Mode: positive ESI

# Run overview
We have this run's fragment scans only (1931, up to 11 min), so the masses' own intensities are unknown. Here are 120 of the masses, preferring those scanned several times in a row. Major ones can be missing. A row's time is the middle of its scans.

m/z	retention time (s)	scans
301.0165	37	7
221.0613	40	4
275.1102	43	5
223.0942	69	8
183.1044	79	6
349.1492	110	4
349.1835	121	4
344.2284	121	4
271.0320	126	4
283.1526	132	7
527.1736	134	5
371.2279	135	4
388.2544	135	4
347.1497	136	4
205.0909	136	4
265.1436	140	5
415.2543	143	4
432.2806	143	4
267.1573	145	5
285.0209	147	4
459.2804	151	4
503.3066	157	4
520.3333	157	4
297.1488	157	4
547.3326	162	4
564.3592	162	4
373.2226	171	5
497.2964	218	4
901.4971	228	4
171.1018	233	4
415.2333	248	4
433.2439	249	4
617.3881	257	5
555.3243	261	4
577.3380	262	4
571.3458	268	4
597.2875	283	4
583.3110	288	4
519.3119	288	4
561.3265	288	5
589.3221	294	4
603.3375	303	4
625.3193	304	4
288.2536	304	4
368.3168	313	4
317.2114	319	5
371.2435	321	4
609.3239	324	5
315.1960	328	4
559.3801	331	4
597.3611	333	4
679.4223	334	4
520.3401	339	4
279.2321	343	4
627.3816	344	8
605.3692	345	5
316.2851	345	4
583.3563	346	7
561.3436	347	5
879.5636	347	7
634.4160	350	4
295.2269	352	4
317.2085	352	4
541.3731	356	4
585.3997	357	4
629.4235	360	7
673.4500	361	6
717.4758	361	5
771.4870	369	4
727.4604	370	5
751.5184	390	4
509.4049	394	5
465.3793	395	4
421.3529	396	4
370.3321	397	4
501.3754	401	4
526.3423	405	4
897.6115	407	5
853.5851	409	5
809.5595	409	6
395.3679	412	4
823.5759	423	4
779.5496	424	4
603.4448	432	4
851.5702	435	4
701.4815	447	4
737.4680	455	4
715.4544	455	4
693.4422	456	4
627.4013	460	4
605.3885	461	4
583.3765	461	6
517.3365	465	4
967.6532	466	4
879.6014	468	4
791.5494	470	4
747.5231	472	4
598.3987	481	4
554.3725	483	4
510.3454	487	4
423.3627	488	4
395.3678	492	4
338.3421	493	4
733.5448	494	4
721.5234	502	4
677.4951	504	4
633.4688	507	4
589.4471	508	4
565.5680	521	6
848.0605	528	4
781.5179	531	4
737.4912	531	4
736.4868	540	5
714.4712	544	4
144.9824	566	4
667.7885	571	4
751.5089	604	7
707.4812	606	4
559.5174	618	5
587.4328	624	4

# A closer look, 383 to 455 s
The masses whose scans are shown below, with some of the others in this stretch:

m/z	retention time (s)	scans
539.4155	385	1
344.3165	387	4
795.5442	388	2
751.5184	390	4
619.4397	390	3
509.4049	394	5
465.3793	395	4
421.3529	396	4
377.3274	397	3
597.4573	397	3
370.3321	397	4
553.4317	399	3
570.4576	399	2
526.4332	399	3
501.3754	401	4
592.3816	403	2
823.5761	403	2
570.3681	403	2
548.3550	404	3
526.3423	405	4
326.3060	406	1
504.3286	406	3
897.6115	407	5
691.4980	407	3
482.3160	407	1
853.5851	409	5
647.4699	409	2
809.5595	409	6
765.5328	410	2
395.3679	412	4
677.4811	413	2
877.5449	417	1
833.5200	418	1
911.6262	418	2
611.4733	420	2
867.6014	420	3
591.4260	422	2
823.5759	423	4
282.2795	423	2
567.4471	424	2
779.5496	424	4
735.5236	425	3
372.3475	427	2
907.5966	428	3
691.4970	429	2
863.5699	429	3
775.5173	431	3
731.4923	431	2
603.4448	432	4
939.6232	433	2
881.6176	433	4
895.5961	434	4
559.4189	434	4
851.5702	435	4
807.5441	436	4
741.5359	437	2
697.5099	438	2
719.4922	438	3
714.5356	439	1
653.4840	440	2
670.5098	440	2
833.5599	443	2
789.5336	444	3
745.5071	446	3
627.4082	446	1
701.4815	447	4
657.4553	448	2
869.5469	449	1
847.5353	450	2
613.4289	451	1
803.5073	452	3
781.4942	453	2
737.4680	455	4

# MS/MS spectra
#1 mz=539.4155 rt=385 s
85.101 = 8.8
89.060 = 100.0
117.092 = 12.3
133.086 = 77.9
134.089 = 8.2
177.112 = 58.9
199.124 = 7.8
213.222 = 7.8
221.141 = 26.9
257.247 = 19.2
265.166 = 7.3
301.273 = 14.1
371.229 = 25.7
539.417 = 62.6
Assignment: Ion C28H59O9+, likely [M+H]+ of C28H58O9; structure open. Estimated probability 0.97. Likely class: Organooxygen compounds.
Candidates for C28H58O9 [M+H]+, with the chance of each: Octaethylene glycol monododecyl ether, CCCCCCCCCCCCOCCOCCOCCOCCOCCOCCOCCOCCO (0.50); none of these (0.50)
Peak formulas, by exact mass: 539.417: precursor; 301.273: C18H37O3+; 257.247: C16H33O2+; 177.112: C8H17O4+; 133.086: C6H13O3+; 117.092: C6H13O2+; 89.060: C4H9O2+; 85.101: C6H13+

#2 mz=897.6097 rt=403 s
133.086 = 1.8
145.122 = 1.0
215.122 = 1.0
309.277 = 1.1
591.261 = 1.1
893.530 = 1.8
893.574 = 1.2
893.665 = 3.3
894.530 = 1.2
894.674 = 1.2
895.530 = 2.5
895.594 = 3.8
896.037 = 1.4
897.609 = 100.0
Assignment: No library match. No confident formula. By mass alone: 145.122 C8H17O2+, 133.086 C6H13O3+. Commonly read as 133.086 (polyethylene glycol unit), though other structures fit.

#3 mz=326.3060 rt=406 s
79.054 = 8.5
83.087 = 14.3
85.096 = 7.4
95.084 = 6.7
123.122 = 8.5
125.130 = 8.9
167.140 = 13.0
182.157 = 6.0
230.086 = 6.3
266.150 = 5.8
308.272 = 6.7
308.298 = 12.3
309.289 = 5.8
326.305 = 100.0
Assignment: Composition C20H40NO2+; not identified further.

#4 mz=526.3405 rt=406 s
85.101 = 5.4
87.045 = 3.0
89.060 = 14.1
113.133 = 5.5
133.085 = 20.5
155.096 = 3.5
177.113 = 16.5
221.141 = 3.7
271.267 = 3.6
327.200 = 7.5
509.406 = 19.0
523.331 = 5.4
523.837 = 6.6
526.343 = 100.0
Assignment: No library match. No confident formula. By mass alone: 113.133 C8H17+, 89.060 C4H9O2+, 85.101 C6H13+. Commonly read as 89.060 (polyethylene glycol unit), though other structures fit.

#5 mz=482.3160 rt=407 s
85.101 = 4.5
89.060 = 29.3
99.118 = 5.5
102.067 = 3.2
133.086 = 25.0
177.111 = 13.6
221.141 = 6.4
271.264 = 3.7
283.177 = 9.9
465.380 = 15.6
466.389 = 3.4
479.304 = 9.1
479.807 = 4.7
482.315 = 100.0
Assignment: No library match. No confident formula. By mass alone: 133.086 C6H13O3+, 89.060 C4H9O2+, 85.101 C6H13+. Commonly read as 133.086 (polyethylene glycol unit), 89.060 (polyethylene glycol unit), though other structures fit.

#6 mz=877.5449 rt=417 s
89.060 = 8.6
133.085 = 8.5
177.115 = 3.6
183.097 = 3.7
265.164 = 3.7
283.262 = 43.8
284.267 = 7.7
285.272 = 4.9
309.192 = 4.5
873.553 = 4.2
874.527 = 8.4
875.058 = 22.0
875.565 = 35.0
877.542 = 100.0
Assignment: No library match. No confident formula. By mass alone: 89.060 C4H9O2+. Commonly read as 89.060 (polyethylene glycol unit), though other structures fit.

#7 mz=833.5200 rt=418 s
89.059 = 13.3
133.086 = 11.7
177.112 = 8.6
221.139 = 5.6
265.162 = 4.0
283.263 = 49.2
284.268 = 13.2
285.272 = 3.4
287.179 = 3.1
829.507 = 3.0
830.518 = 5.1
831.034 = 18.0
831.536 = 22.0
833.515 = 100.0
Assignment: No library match. No confident formula. By mass alone: 133.086 C6H13O3+, 89.059 C4H9O2+. Commonly read as 133.086 (polyethylene glycol unit), 89.059 (polyethylene glycol unit), though other structures fit.

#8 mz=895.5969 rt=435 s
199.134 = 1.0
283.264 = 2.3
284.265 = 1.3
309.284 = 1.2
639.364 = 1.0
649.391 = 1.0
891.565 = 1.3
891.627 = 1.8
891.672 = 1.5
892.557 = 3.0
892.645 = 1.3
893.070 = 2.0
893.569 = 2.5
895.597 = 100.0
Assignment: Tentative composition C44H88NaO16+. Another ion of the same compound would help confirm this.

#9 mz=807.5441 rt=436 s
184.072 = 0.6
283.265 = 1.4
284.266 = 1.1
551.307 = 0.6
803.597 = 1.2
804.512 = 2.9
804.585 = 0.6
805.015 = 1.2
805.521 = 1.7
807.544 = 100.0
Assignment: Tentative composition C40H80NaO14+. Another ion of the same compound would help confirm this.

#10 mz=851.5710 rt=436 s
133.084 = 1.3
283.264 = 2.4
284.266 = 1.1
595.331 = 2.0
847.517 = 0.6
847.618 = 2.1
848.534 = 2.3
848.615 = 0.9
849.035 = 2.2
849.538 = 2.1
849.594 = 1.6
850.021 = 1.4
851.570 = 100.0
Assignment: Tentative composition C42H84NaO15+. Another ion of the same compound would help confirm this.

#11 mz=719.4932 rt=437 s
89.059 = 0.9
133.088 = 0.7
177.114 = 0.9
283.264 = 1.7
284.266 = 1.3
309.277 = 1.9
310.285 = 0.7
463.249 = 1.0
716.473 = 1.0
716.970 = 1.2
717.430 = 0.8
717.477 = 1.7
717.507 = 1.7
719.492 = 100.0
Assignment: Tentative composition C36H72NaO12+. A better scan would help confirm this.

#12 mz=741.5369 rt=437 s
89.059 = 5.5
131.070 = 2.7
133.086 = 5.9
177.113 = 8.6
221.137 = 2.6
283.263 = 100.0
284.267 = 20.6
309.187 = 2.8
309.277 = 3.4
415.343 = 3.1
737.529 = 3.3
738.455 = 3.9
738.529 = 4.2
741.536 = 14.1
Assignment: [M+H]+ of C38H76O13; a weak lead is CCCCCCCCCCCCCCCC(=O)OCCOCCOCCOCCOCCOCCOCCOCCOCCOCCOCCO or something close to it. Estimated probability 0.66.
Peak formulas, by exact mass: 741.536: precursor; 283.263: C18H35O2+; 133.086: C6H13O3+; 89.059: C4H9O2+

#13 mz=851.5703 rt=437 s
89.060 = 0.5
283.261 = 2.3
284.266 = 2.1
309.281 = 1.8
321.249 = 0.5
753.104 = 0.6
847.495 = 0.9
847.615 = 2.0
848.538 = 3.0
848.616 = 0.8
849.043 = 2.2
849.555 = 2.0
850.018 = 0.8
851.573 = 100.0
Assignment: Tentative composition C42H84NaO15+. Another ion of the same compound would help confirm this.

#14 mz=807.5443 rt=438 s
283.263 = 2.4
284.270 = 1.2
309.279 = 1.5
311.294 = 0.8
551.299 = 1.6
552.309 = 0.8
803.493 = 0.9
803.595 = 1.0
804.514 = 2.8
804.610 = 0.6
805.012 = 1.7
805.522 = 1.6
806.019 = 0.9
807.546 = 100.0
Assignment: Tentative composition C40H80NaO14+. Another ion of the same compound would help confirm this.

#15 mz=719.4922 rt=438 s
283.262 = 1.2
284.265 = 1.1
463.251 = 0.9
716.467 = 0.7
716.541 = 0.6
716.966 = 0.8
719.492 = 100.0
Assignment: Tentative composition C36H72NaO12+. A better scan would help confirm this.

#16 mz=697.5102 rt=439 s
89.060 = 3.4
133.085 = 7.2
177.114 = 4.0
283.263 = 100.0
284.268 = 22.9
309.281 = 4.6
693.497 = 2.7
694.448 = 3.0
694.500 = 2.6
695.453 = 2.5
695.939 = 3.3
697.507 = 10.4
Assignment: Tentative composition C36H73O12+. Another ion of the same compound would help confirm this. Estimated probability 0.80.
Peak formulas, by exact mass: 697.507: precursor; 283.263: C18H35O2+; 133.085: C6H13O3+

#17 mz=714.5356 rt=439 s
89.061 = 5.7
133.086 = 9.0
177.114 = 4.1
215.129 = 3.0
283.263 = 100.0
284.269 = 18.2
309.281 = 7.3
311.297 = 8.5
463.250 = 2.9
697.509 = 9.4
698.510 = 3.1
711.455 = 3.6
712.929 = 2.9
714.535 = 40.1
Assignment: Likely CCCCCCCCCCCCCCCC(=O)OCCOCCOCCOCCOCCOCCOCCOCCOCCOCCO or a close isomer (C36H72O12, [M+NH4]+). Estimated probability 0.71. Likely class: Fatty Acyls.
Peak formulas, by exact mass: 714.535: precursor; 697.509: C36H73O12+ (loss of NH3); 283.263: C18H35O2+; 133.086: C6H13O3+; 89.061: C4H9O2+

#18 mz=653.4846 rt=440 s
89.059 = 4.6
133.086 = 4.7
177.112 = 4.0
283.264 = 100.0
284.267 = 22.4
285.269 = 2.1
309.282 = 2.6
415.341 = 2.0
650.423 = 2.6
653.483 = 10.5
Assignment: [M+H]+ of C34H68O11; a weak lead is CCCCCCCCCCCCCCCC(=O)OCCOCCOCCOCCOCCOCCOCCOCCOCCO or something close to it. Estimated probability 0.64.
Peak formulas, by exact mass: 653.483: precursor; 283.264: C18H35O2+; 133.086: C6H13O3+; 89.059: C4H9O2+

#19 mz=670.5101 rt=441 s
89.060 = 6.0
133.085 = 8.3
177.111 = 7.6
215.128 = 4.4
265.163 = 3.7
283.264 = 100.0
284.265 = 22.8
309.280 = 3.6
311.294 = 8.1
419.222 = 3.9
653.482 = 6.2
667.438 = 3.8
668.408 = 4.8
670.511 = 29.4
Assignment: Comes out with scan 18, and together they fit one molecule, C34H68O11, as [M+H]+ there and [M+NH4]+ here. That would make the ion C34H72NO11+.

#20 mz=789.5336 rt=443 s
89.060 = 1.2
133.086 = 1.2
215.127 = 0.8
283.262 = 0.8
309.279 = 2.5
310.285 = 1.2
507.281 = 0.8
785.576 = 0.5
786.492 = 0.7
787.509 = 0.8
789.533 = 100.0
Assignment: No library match. No confident formula. By mass alone: 133.086 C6H13O3+, 89.060 C4H9O2+. Commonly read as 133.086 (polyethylene glycol unit), 89.060 (polyethylene glycol unit), though other structures fit.

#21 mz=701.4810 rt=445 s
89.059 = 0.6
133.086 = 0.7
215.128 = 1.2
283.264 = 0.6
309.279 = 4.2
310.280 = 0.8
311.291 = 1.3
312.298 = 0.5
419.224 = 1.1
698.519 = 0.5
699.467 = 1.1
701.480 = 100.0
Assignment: [M+Na]+ of C36H70O11; a weak lead is CCCCCCCCC=CCCCCCCCC(=O)OCCOCCOCCOCCOCCOCCOCCOCCOCCO or something close to it. Estimated probability 0.52.
Peak formulas, by exact mass: 701.480: precursor; 419.224: C18H36NaO9+; 309.279: C20H37O2+; 283.264: C18H35O2+; 215.128: C11H19O4+; 133.086: C6H13O3+; 89.059: C4H9O2+

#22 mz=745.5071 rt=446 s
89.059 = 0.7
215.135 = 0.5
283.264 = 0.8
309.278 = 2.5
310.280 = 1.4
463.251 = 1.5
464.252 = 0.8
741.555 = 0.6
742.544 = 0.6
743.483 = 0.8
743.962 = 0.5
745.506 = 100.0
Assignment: Tentative composition C38H74NaO12+. Estimated probability 0.74.
Candidates for C38H74O12 [M+Na]+, with the chance of each: CCCCCCCCC=CCCCCCCCC(=O)OCCOCCOCCOCCOCCOCCOCCOCCOCCOCCO (in silico) (0.14); none of these (0.86)
Peak formulas, by exact mass: 745.506: precursor; 309.278: C20H37O2+; 283.264: C18H35O2+; 89.059: C4H9O2+

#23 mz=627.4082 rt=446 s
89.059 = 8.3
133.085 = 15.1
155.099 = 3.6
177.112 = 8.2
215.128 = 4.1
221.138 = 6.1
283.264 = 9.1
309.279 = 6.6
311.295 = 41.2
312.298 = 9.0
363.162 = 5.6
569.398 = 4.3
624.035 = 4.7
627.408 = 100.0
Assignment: [M+Na]+ of C32H60O10; a weak lead is Tween 80, CCCCCCCCC=CCCCCCCCC(=O)OCCOCC(OCCO)C1OCC(OCCO)C1OCCO or something close to it. A better scan would help confirm this. Estimated probability 0.66.
Candidates for C32H60O10 [M+Na]+, with the chance of each: Tween 80, CCCCCCCCC=CCCCCCCCC(=O)OCCOCC(OCCO)C1OCC(OCCO)C1OCCO (0.32); CCCCCCCCC=CCCCCCCCC(=O)OCCOCC(OCCO)C1OC(OCCO)CC1OCCO (0.10); none of these (0.58)
Peak formulas, by exact mass: 627.408: precursor; 363.162: C14H28NaO9+; 311.295: C20H39O2+; 309.279: C20H37O2+; 283.264: C18H35O2+; 221.138: C10H21O5+; 215.128: C11H19O4+; 177.112: C8H17O4+; 133.085: C6H13O3+; 89.059: C4H9O2+

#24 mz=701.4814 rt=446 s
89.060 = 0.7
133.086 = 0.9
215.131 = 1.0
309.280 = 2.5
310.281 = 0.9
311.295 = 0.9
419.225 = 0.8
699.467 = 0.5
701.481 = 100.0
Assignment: Tentative composition C36H70NaO11+.

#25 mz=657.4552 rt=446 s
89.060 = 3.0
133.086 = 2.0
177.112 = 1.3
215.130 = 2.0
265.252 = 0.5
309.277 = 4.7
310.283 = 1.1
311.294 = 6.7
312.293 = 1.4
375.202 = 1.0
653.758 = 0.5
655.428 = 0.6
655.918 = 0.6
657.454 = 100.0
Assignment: [M+Na]+ of C34H66O10; a weak lead is CCCCCCCCC=CCCCCCCCC(=O)OCCOCCOCCOCCOCCOCCOCCOCCO or something close to it. Estimated probability 0.68.
Peak formulas, by exact mass: 657.454: precursor; 375.202: C18H31O8+; 311.294: C20H39O2+; 265.252: C18H33O+

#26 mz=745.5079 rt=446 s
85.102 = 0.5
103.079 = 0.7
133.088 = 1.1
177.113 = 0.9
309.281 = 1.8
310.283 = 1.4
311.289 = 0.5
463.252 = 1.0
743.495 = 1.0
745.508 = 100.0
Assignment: Composition C38H74NaO12+; not identified further. A better scan would help confirm this.

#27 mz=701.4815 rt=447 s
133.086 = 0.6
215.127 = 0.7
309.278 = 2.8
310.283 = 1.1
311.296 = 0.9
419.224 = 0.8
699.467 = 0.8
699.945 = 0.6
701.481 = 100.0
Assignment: [M+Na]+ of C36H70O11; a weak lead is CCCCCCCCC=CCCCCCCCC(=O)OCCOCCOCCOCCOCCOCCOCCOCCOCCO or something close to it. Estimated probability 0.63.
Peak formulas, by exact mass: 701.481: precursor; 419.224: C18H36NaO9+; 309.278: C20H37O2+; 215.127: C11H19O4+; 133.086: C6H13O3+

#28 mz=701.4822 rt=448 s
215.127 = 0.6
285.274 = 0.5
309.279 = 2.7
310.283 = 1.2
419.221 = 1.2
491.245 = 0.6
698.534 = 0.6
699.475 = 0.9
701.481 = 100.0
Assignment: Likely CCCCCCCCC=CCCCCCCCC(=O)OCCOCCOCCOCCOCCOCCOCCOCCOCCO or a close isomer (C36H70O11, [M+Na]+).

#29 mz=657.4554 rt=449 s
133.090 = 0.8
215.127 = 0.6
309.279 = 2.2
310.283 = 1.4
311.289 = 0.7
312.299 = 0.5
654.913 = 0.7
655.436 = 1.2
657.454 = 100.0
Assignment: Tentative composition C34H66NaO10+. A better scan would help confirm this.

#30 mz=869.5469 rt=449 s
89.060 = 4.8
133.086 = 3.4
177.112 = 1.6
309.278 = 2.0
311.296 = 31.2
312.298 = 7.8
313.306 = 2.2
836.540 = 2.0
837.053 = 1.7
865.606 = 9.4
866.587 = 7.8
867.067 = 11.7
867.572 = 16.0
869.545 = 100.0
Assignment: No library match. No confident formula. By mass alone: 133.086 C6H13O3+, 89.060 C4H9O2+. Commonly read as 89.060 (polyethylene glycol unit), though other structures fit.

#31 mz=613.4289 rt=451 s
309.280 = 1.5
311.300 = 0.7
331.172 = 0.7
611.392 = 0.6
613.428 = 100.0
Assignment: Tentative composition C32H62NaO9+. A better scan would help confirm this.

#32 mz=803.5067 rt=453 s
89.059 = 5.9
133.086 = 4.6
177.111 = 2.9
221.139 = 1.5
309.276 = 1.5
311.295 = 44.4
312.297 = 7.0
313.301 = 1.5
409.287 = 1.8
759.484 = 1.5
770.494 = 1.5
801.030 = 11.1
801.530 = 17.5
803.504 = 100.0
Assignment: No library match. No confident formula. By mass alone: 133.086 C6H13O3+, 89.059 C4H9O2+.

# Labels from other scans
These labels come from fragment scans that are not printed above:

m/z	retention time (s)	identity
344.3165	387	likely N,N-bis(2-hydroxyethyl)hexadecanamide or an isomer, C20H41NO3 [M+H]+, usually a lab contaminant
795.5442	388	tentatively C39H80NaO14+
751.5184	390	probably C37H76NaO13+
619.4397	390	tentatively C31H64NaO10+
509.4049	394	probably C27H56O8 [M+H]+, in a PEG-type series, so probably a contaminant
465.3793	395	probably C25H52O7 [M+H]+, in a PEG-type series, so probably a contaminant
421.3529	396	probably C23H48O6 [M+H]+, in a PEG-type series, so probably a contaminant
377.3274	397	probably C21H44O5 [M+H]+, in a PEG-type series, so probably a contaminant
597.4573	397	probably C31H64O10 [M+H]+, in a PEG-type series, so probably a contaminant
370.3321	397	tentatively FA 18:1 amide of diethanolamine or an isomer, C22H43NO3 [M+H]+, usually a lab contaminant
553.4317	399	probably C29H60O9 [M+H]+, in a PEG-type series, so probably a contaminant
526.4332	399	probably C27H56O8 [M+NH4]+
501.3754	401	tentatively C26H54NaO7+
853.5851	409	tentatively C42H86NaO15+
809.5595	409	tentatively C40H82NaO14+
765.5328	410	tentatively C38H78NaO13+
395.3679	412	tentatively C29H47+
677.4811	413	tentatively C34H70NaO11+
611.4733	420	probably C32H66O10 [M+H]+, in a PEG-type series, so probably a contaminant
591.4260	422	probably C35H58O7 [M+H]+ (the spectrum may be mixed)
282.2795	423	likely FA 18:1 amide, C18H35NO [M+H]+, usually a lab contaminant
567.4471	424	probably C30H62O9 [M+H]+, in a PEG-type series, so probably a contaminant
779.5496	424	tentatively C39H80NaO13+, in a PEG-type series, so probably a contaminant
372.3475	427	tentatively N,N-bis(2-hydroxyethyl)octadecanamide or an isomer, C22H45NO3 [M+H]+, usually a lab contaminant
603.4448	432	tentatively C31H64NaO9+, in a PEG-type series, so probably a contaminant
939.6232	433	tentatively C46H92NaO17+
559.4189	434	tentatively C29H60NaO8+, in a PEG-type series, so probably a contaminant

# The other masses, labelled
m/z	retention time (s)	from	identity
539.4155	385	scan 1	probably C28H58O9 [M+H]+, in a PEG-type series, so probably a contaminant
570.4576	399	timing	probably [M+NH4]+ of the molecule that gives 553.4317 (C29H60O9), in a PEG-type series, so probably a contaminant
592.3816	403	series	likely a PEG-type polymer or detergent, in a series 44.026 Da apart in neutral mass
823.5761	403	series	likely a PEG-type polymer or detergent, in a series 44.026 Da apart in neutral mass
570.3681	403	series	likely a PEG-type polymer or detergent, in a series 44.026 Da apart in neutral mass
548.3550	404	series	likely a PEG-type polymer or detergent, in a series 44.026 Da apart in neutral mass
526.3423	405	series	likely a PEG-type polymer or detergent, in a series 44.026 Da apart in neutral mass
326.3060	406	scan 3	probably C20H40NO2+
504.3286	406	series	likely a PEG-type polymer or detergent, in a series 44.026 Da apart in neutral mass
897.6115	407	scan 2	unassigned
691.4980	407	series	likely a PEG-type polymer or detergent, in a series 44.026 Da apart in neutral mass
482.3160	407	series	likely a PEG-type polymer or detergent, in a series 44.026 Da apart in neutral mass
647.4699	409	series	likely a PEG-type polymer or detergent, in a series 44.026 Da apart in neutral mass
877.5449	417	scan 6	unassigned
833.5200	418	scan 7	unassigned
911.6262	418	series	likely a PEG-type polymer or detergent, in a series 44.026 Da apart in neutral mass
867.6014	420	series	likely a PEG-type polymer or detergent, in a series 44.026 Da apart in neutral mass
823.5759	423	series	likely a PEG-type polymer or detergent, in a series 44.026 Da apart in neutral mass
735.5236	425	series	likely a PEG-type polymer or detergent, in a series 44.026 Da apart in neutral mass
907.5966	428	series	likely a PEG-type polymer or detergent, in a series 44.026 Da apart in neutral mass
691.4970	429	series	likely a PEG-type polymer or detergent, in a series 44.026 Da apart in neutral mass
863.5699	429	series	likely a PEG-type polymer or detergent, in a series 44.026 Da apart in neutral mass
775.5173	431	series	likely a PEG-type polymer or detergent, in a series 44.026 Da apart in neutral mass
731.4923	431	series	likely a PEG-type polymer or detergent, in a series 44.026 Da apart in neutral mass
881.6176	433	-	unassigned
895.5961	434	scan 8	tentatively C44H88NaO16+
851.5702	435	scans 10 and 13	tentatively C42H84NaO15+
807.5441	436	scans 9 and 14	tentatively C40H80NaO14+
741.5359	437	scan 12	tentatively CCCCCCCCCCCCCCCC(=O)OCCOCCOCCOCCOCCOCCOCCOCCOCCOCCOCCO or an isomer, C38H76O13 [M+H]+, usually a lab contaminant
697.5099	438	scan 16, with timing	probably [M+H]+ of the molecule that gives 714.5356 (C36H72O12), usually a lab contaminant
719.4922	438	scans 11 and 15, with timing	probably [M+Na]+ of the molecule that gives 714.5356 (C36H72O12), usually a lab contaminant
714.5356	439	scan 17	likely CCCCCCCCCCCCCCCC(=O)OCCOCCOCCOCCOCCOCCOCCOCCOCCOCCO or an isomer, C36H72O12 [M+NH4]+, usually a lab contaminant
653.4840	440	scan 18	tentatively CCCCCCCCCCCCCCCC(=O)OCCOCCOCCOCCOCCOCCOCCOCCOCCO or an isomer, C34H68O11 [M+H]+, usually a lab contaminant
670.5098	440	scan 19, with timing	probably [M+NH4]+ of the molecule that gives 653.4840 (C34H68O11), usually a lab contaminant
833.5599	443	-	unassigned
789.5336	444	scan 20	unassigned
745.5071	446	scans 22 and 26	tentatively C38H74NaO12+
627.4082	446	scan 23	tentatively Tween 80 or an isomer, C32H60O10 [M+Na]+, usually a lab contaminant
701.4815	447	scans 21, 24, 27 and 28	likely CCCCCCCCC=CCCCCCCCC(=O)OCCOCCOCCOCCOCCOCCOCCOCCOCCO or an isomer, C36H70O11 [M+Na]+, usually a lab contaminant
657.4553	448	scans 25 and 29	tentatively CCCCCCCCC=CCCCCCCCC(=O)OCCOCCOCCOCCOCCOCCOCCOCCO or an isomer, C34H66O10 [M+Na]+, usually a lab contaminant
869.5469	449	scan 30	unassigned
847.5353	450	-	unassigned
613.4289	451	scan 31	tentatively C32H62NaO9+
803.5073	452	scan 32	unassigned
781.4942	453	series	likely a PEG-type polymer or detergent, in a series 44.026 Da apart in neutral mass
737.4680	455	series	likely a PEG-type polymer or detergent, in a series 44.026 Da apart in neutral mass

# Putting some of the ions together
- At 399 s, 2 masses probably come from one molecule, C29H60O9, in a PEG-type series, so probably a contaminant: 553.4317 [M+H]+ and 570.4576 [M+NH4]+.
- At 439 s, 3 masses probably come from one molecule, likely CCCCCCCCCCCCCCCC(=O)OCCOCCOCCOCCOCCOCCOCCOCCOCCOCCO or an isomer (C36H72O12), usually a lab contaminant: 714.5356 [M+NH4]+, 697.5099 [M+H]+ and 719.4922 [M+Na]+.
- At 440 s, 2 masses probably come from one molecule, tentatively CCCCCCCCCCCCCCCC(=O)OCCOCCOCCOCCOCCOCCOCCOCCOCCO or an isomer (C34H68O11), usually a lab contaminant: 653.4840 [M+H]+ and 670.5098 [M+NH4]+.